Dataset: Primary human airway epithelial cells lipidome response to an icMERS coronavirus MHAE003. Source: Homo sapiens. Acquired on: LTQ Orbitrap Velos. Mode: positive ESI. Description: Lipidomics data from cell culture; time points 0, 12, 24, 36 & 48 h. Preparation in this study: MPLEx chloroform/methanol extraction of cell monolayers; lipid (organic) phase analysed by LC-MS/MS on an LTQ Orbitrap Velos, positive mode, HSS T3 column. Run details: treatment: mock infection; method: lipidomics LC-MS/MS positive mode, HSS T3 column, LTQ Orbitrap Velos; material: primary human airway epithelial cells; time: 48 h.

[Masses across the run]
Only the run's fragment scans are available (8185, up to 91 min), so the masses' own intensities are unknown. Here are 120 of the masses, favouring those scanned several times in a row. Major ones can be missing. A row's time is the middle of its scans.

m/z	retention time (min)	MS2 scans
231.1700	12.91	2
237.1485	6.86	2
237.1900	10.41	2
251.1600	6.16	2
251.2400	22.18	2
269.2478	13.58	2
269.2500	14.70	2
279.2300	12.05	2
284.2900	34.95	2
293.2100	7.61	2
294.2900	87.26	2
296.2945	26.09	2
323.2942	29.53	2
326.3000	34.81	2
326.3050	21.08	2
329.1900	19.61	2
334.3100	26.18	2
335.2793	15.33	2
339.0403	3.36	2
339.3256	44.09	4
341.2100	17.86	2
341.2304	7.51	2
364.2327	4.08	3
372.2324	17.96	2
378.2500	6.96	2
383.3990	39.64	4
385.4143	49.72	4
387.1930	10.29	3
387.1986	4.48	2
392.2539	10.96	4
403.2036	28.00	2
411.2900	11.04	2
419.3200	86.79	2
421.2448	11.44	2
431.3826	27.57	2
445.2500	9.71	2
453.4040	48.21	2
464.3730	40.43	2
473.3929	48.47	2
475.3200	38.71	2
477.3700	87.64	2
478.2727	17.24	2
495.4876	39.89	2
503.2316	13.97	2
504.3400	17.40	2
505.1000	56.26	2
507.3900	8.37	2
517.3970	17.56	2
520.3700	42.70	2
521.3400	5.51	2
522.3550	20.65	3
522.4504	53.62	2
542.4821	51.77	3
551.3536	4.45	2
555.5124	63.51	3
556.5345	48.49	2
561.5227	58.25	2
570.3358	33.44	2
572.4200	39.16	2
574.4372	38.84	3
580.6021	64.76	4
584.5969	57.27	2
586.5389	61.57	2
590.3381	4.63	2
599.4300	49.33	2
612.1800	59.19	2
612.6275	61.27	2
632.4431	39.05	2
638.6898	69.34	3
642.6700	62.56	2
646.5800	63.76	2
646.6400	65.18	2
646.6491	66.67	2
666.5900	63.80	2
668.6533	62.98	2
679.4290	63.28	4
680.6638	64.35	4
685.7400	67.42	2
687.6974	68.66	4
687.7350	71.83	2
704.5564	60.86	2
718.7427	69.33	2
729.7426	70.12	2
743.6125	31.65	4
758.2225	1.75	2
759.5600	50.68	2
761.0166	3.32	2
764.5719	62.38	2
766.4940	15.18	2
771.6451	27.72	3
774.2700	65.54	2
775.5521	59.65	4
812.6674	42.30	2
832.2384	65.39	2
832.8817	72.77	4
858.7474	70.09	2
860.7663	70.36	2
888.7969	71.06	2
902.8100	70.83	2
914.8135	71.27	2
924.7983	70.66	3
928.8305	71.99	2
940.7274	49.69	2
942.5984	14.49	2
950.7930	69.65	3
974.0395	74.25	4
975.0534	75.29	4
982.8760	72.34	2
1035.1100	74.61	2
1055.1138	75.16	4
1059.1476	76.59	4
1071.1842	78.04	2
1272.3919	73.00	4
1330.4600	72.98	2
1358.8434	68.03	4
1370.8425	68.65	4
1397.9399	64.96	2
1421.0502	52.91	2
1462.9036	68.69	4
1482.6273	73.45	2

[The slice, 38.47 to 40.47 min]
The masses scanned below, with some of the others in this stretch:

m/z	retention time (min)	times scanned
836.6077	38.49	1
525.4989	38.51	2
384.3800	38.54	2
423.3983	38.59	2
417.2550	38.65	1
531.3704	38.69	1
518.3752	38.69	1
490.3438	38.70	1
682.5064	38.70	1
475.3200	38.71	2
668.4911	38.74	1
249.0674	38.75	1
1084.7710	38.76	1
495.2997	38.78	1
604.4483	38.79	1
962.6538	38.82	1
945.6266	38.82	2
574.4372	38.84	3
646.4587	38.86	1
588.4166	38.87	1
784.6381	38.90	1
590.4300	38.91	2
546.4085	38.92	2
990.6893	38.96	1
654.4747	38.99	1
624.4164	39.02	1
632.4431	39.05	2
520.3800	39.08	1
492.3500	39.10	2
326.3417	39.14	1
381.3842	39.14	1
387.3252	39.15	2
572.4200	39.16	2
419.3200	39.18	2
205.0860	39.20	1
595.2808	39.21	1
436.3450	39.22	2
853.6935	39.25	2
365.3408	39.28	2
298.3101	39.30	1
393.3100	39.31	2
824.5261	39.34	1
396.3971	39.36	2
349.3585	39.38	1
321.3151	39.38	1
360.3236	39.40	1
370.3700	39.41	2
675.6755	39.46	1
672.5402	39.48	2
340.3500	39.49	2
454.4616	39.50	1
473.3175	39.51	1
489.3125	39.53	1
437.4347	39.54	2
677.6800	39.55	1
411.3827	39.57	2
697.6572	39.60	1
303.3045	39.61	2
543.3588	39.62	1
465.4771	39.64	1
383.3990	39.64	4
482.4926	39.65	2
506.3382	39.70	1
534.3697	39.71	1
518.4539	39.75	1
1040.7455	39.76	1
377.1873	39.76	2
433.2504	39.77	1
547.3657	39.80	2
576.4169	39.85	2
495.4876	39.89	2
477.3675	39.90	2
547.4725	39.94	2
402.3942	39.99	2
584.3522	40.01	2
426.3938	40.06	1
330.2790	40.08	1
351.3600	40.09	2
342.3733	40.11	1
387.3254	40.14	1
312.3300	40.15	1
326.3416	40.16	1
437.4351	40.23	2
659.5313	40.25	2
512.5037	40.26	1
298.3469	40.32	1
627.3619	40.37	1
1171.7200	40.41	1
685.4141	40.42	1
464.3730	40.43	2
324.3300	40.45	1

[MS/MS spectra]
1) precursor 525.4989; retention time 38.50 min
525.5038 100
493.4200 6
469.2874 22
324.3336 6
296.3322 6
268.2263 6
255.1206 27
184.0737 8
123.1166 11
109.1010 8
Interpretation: Low-mass fragments fit 123.1166 C9H15+, 109.1010 C8H13+. No formula scored well. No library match.

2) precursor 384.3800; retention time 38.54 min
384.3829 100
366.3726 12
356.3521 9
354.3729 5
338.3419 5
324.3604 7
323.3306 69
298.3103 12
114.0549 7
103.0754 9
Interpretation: Likely formula C24H49NO2 ([M+H]+, ion C24H50NO2+).
Candidates for C24H49NO2 [M+H]+, with the chance of each:
0.29 NAE 22:0, CCCCCCCCCCCCCCCCCCCCCC(=O)NCCO
0.71 other
Peak formulas, by exact mass:
103.0754 C5H11O2+
298.3103 C19H40NO+ (loss of C5H10O)
323.3306 C22H43O+ (loss of C2H7NO)
324.3604 C22H46N+ (loss of C2H4O2)
338.3419 C22H44NO+ (loss of C2H6O)
354.3729 C23H48NO+ (loss of CH2O)
356.3521 C22H46NO2+ (loss of C2H4)
366.3726 C24H48NO+ (loss of H2O)
384.3829 C24H50NO2+ (precursor)

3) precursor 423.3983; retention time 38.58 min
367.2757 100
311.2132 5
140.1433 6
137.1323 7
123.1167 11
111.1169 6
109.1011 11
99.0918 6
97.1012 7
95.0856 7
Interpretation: Low-mass fragments fit 140.1433 C9H18N+, 137.1323 C10H17+, 123.1167 C9H15+, 111.1169 C8H15+, 109.1011 C8H13+, 99.0918 C5H11N2+, 97.1012 C7H13+, 95.0856 C7H11+. No formula scored well. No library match.

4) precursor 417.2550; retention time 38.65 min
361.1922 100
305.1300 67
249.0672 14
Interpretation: Likely formula C25H37O3P ([M+H]+, ion C25H38O3P+). Likely class: Benzene and substituted derivatives.
Candidates for C25H37O3P [M+H]+, with the chance of each:
0.08 CC(C)(C)c1ccc(OP(C)(=O)Oc2ccc(C(C)(C)C)cc2C(C)(C)C)cc1 (in silico)
0.05 Cc1ccc(OP(O)Oc2ccc(C(C)(C)C)cc2C(C)(C)C)c(C(C)(C)C)c1
0.04 Cc1cc(C(C)(C)C)ccc1OP(O)Oc1ccc(C(C)(C)C)cc1C(C)(C)C
0.83 other
Peak formulas, by exact mass:
249.0672 C13H14O3P+
305.1300 C17H22O3P+
361.1922 C21H30O3P+ (loss of C4H8)

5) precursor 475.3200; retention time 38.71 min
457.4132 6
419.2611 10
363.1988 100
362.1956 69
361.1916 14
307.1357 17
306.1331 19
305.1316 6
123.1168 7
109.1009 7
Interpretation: Low-mass fragments fit 123.1168 C9H15+, 109.1009 C8H13+. No formula scored well. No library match.

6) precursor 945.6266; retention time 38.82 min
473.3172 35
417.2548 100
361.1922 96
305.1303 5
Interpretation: Ion formula probably C58H91O6P2+.
Candidates for C29H45O3P [2M+H]+, with the chance of each:
0.29 bis(2,4-ditert-butylphenyl) methyl phosphite, COP(Oc1ccc(C(C)(C)C)cc1C(C)(C)C)Oc1ccc(C(C)(C)C)cc1C(C)(C)C
0.11 CC(C)(C)c1ccc(OP(C)(=O)Oc2ccc(C(C)(C)C)cc2C(C)(C)C)c(C(C)(C)C)c1
0.60 other

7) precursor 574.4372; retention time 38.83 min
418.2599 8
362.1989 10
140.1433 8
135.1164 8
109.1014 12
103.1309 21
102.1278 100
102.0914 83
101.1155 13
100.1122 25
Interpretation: Low-mass fragments fit 140.1433 C9H18N+, 135.1164 C10H15+, 109.1014 C8H13+, 102.1278 C6H16N+, 100.1122 C6H14N+. No formula scored well. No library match.

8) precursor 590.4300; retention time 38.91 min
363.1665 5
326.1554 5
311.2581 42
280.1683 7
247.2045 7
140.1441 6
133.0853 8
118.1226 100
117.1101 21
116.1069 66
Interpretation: Low-mass fragments fit 140.1441 C9H18N+, 118.1226 C6H16NO+. No formula scored well. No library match.

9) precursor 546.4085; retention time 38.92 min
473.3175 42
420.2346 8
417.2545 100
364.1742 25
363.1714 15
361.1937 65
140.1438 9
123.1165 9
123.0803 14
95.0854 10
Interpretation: Low-mass fragments fit 140.1438 C9H18N+, 123.1165 C9H15+, 95.0854 C7H11+. No formula scored well. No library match.

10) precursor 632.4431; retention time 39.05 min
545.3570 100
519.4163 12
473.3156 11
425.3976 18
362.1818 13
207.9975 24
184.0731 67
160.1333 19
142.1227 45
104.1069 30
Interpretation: Low-mass fragments fit 104.1069 C5H14NO+. Commonly read as 104.1069 (choline), though other structures fit. No formula scored well. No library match.

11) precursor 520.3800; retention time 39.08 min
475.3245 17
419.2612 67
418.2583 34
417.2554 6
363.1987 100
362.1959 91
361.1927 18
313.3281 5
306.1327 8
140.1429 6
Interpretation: Precursor loses C2H7N to 475.3245. Low-mass fragments fit 140.1429 C9H18N+. No formula scored well. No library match.

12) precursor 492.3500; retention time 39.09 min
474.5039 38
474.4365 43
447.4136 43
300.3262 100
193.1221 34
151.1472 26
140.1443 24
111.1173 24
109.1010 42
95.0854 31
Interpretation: Low-mass fragments fit 140.1443 C9H18N+, 111.1173 C8H15+, 109.1010 C8H13+, 95.0854 C7H11+. No formula scored well. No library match.

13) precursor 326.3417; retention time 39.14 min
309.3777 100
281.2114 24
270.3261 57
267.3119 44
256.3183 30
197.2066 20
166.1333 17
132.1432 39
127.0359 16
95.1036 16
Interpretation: Ion formula probably C21H44NO+. A better scan would help confirm this. Some main peaks are unassigned, so the spectrum may be mixed.

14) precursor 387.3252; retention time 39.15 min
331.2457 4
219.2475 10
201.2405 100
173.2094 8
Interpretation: Ion formula probably C24H44NaO2+. This ion alone may not settle the call. Some main peaks are unassigned, so the spectrum may be mixed.

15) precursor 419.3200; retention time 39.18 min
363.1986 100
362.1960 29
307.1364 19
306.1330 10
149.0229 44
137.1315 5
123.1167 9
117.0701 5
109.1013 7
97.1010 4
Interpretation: Low-mass fragments fit 123.1167 C9H15+, 109.1013 C8H13+. No formula scored well. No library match.

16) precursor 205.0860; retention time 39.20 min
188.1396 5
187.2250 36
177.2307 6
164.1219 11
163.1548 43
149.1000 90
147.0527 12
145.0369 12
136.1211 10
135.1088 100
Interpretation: Ion formula C12H13O3+; adduct and structure open. A better scan would help confirm this. Some main peaks are unassigned, so the spectrum may be mixed.

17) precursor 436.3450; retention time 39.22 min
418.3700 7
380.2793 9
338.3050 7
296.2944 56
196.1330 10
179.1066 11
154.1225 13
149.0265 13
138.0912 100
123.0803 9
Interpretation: Candidate ion formulas, none certain: C23H50NO4S+, score 0.12. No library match.

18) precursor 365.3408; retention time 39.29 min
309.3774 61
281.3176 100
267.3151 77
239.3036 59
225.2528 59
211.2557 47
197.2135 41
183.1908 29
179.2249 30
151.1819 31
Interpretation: Ion formula probably C24H45O2+. Some main peaks are unassigned, so the spectrum may be mixed.

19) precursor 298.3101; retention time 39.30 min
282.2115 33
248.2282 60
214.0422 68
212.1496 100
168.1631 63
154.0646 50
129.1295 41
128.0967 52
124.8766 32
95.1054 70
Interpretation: Ion formula probably C19H40NO+.

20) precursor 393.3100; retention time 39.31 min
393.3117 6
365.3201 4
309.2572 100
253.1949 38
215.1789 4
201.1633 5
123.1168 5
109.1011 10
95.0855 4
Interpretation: Low-mass fragments fit 123.1168 C9H15+, 109.1011 C8H13+. Candidate ion formulas, none certain: C23H41N2O3+, score 0.21. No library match.

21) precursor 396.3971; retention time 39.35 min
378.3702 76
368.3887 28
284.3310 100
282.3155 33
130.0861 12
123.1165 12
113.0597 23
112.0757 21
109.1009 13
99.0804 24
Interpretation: Low-mass fragments fit 123.1165 C9H15+, 109.1009 C8H13+. No formula scored well. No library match.

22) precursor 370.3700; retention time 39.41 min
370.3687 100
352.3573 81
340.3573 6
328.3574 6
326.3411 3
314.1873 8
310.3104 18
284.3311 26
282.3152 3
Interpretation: Ion formula probably C23H48NO2+.
Peak formulas, by exact mass:
284.3311 C19H42N+ (loss of C4H6O2)
310.3104 C20H40NO+ (loss of C3H8O)
326.3411 C21H44NO+ (loss of C2H4O)
328.3574 C21H46NO+ (loss of C2H2O)
340.3573 C22H46NO+ (loss of CH2O)
352.3573 C23H46NO+ (loss of H2O)
370.3687 C23H48NO2+ (precursor)

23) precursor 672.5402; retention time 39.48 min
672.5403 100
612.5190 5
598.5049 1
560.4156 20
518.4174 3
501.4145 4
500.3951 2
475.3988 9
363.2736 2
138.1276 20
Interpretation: Likely inorganic or metal-containing ion. A better scan would help confirm this.

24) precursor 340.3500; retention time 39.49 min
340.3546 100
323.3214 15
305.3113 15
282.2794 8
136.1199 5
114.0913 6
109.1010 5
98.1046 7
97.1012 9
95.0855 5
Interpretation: Low-mass fragments fit 109.1010 C8H13+, 97.1012 C7H13+, 95.0855 C7H11+. No formula scored well. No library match.

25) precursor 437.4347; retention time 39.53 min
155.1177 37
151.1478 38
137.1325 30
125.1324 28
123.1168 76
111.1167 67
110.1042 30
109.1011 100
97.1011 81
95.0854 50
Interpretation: Ion formula probably C29H57O2+.
Peak formulas, by exact mass:
95.0854 C7H11+
97.1011 C7H13+
109.1011 C8H13+
111.1167 C8H15+
123.1168 C9H15+
125.1324 C9H17+
137.1325 C10H17+
151.1478 C11H19+

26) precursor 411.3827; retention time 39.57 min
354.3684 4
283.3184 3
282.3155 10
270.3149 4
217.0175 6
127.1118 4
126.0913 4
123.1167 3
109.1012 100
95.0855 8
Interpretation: Ion formula probably C26H51O3+.
Peak formulas, by exact mass:
95.0855 C7H11+
109.1012 C8H13+

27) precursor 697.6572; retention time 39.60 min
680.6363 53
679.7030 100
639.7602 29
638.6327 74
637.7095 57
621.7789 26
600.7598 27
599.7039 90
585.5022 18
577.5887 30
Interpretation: Ion formula probably C44H86N2NaO2+. This ion alone may not settle the call. Some main peaks are unassigned, so the spectrum may be mixed.

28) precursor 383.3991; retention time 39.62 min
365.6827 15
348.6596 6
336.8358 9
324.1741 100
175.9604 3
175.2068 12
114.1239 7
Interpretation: Ion formula C24H51N2O+; adduct and structure open. A better scan would help confirm this. Some main peaks are unassigned, so the spectrum may be mixed.

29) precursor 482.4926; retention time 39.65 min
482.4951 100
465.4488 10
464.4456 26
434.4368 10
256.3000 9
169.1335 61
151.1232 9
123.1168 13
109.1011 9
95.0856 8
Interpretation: Low-mass fragments fit 151.1232 C9H15N2+, 123.1168 C9H15+, 109.1011 C8H13+, 95.0856 C7H11+. No formula scored well. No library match.

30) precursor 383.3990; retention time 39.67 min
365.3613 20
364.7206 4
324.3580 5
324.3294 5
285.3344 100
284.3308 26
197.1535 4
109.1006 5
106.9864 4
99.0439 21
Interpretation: Ion formula C24H51N2O+; adduct and structure open. A better scan would help confirm this.

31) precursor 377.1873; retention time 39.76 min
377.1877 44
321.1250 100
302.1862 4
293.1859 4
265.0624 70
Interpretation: Ion formula probably C21H30O4P+.
Candidates for C21H29O4P [M+H]+, with the chance of each:
0.13 bis(4-tert-butylphenyl) methyl phosphate, COP(=O)(Oc1ccc(C(C)(C)C)cc1)Oc1ccc(C(C)(C)C)cc1
0.04 bis(2-tert-butylphenyl) methyl phosphate, COP(=O)(Oc1ccccc1C(C)(C)C)Oc1ccccc1C(C)(C)C
0.83 other
Peak formulas, by exact mass:
265.0624 C13H14O4P+
321.1250 C17H22O4P+ (loss of C4H8)
377.1877 C21H30O4P+ (precursor)

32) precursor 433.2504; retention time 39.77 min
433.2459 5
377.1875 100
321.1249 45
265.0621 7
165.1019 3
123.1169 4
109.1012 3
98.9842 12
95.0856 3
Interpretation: Likely formula C25H37O4P ([M+H]+, ion C25H38O4P+).
Peak formulas, by exact mass:
98.9842 H4O4P+
265.0621 C13H14O4P+
321.1249 C17H22O4P+
377.1875 C21H30O4P+ (loss of C4H8)
433.2459 C25H38O4P+ (precursor)

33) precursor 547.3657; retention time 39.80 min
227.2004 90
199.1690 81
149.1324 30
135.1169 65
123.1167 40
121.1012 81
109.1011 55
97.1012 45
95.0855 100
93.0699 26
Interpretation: Low-mass fragments fit 149.1324 C11H17+, 135.1169 C10H15+, 123.1167 C9H15+, 121.1012 C9H13+, 109.1011 C8H13+, 97.1012 C7H13+, 95.0855 C7H11+, 93.0699 C7H9+. Candidate ion formulas, none certain: C29H55O7S+, score 0.20. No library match.

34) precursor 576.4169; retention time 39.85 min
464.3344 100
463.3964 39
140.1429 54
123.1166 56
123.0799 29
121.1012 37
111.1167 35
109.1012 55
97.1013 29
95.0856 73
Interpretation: Low-mass fragments fit 140.1429 C9H18N+, 123.1166 C9H15+, 121.1012 C9H13+, 111.1167 C8H15+, 109.1012 C8H13+, 97.1013 C7H13+, 95.0856 C7H11+. No formula scored well. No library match.

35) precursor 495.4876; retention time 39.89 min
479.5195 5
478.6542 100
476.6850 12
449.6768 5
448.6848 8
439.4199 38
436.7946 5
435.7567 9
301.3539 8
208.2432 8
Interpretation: Ion formula probably C31H63N2O2+. A better scan would help confirm this. Some main peaks are unassigned, so the spectrum may be mixed.

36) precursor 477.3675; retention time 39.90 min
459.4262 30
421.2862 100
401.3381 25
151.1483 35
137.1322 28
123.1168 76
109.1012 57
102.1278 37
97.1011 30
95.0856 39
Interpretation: Low-mass fragments fit 151.1483 C11H19+, 137.1322 C10H17+, 123.1168 C9H15+, 109.1012 C8H13+, 102.1278 C6H16N+, 97.1011 C7H13+, 95.0856 C7H11+. No formula scored well. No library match.

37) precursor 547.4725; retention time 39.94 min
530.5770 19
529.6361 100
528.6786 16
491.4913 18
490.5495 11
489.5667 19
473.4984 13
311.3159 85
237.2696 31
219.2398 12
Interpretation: Ion formula C35H63O4+; adduct and structure open. A better scan would help confirm this.

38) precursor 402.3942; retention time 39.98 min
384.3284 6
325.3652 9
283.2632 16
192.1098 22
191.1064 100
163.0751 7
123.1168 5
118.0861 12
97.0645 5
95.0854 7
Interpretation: Ion formula probably C24H52NO3+. A better scan would help confirm this.

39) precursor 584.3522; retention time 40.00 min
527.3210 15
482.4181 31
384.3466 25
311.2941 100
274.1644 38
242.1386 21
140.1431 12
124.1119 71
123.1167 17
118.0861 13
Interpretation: Low-mass fragments fit 140.1431 C9H18N+, 124.1119 C8H14N+, 123.1167 C9H15+, 118.0861 C5H12NO2+. Candidate ion formulas, none certain: C29H50N3O9+, score 0.17. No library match.

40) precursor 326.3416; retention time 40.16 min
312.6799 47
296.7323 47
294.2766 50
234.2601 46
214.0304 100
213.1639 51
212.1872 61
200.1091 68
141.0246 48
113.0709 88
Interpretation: Ion formula probably C21H44NO+. A better scan would help confirm this. Some main peaks are unassigned, so the spectrum may be mixed.

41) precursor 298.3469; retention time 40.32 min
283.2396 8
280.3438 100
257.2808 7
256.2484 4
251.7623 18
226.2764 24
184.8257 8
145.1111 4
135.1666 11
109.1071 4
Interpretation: Ion formula probably C20H44N+. A better scan would help confirm this. Some main peaks are unassigned, so the spectrum may be mixed.

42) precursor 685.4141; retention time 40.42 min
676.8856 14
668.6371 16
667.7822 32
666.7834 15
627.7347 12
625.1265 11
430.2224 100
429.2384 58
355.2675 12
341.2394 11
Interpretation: Likely siloxane background ion. A better scan would help confirm this.

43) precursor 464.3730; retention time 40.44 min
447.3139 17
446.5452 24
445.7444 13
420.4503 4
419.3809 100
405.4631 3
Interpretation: Ion formula probably C28H50NO4+. Some main peaks are unassigned, so the spectrum may be mixed.

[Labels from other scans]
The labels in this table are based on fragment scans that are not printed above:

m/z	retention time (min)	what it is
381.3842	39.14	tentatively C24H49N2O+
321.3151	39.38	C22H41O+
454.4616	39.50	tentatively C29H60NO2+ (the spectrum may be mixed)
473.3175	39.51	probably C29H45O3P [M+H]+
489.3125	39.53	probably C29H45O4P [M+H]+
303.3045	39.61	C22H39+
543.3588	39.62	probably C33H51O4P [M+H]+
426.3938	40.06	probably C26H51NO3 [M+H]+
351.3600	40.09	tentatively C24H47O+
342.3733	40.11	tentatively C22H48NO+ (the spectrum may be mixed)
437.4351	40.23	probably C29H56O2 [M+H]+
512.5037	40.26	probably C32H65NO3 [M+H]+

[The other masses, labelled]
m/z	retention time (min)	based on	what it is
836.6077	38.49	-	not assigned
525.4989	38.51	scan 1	not assigned
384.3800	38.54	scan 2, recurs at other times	probably C24H49NO2 [M+H]+ (perhaps background, or a peak's tail)
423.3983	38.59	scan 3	not assigned
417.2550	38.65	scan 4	probably C25H37O3P [M+H]+
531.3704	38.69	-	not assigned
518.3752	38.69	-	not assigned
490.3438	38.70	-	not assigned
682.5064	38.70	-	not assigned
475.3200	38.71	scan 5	not assigned
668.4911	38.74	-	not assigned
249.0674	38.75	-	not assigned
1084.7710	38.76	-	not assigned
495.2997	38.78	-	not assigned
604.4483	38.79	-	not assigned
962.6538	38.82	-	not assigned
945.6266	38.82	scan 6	tentatively C58H91O6P2+
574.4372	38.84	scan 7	not assigned
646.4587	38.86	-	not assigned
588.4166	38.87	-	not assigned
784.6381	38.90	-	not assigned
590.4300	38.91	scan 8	not assigned
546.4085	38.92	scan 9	not assigned
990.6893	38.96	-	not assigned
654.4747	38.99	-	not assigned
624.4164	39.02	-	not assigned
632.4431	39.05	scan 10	not assigned
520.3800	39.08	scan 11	not assigned
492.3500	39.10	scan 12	not assigned
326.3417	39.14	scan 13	tentatively C21H44NO+ (the spectrum may be mixed)
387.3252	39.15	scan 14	tentatively C24H44NaO2+ (the spectrum may be mixed)
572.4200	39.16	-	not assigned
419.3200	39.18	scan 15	not assigned
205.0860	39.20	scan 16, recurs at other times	probably C12H13O3+ (the spectrum may be mixed) (perhaps background, or a peak's tail)
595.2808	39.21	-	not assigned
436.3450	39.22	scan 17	not assigned
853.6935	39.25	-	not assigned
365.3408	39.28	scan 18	tentatively C24H45O2+ (the spectrum may be mixed)
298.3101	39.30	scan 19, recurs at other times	tentatively C19H40NO+ (perhaps background, or a peak's tail)
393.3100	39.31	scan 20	not assigned
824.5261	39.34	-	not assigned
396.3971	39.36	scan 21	not assigned
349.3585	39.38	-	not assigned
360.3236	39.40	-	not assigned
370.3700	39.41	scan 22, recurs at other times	tentatively C23H48NO2+ (perhaps background, or a peak's tail)
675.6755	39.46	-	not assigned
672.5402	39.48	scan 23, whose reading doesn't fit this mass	not assigned
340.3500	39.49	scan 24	not assigned
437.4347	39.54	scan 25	tentatively C29H57O2+
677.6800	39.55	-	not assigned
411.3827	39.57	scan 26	tentatively C26H51O3+
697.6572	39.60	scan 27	tentatively C44H86N2NaO2+ (the spectrum may be mixed)
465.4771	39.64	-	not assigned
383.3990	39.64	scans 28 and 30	probably C24H51N2O+ (the spectrum may be mixed)
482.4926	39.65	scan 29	not assigned
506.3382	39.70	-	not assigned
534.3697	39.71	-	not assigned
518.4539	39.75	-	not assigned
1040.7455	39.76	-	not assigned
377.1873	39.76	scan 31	tentatively C21H30O4P+
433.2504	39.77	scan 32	probably C25H37O4P [M+H]+
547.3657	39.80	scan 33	not assigned
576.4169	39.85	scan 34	not assigned
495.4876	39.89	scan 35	tentatively C31H63N2O2+ (the spectrum may be mixed)
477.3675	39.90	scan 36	not assigned
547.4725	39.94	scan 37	probably C35H63O4+
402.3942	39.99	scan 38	tentatively C24H52NO3+
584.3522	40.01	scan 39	not assigned
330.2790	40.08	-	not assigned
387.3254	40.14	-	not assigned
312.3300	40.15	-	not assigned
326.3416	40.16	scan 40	tentatively C21H44NO+ (the spectrum may be mixed)
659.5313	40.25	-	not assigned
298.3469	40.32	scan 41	tentatively C20H44N+ (the spectrum may be mixed)
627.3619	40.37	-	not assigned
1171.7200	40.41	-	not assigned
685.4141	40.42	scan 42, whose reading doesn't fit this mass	not assigned
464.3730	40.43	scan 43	tentatively C28H50NO4+ (the spectrum may be mixed)
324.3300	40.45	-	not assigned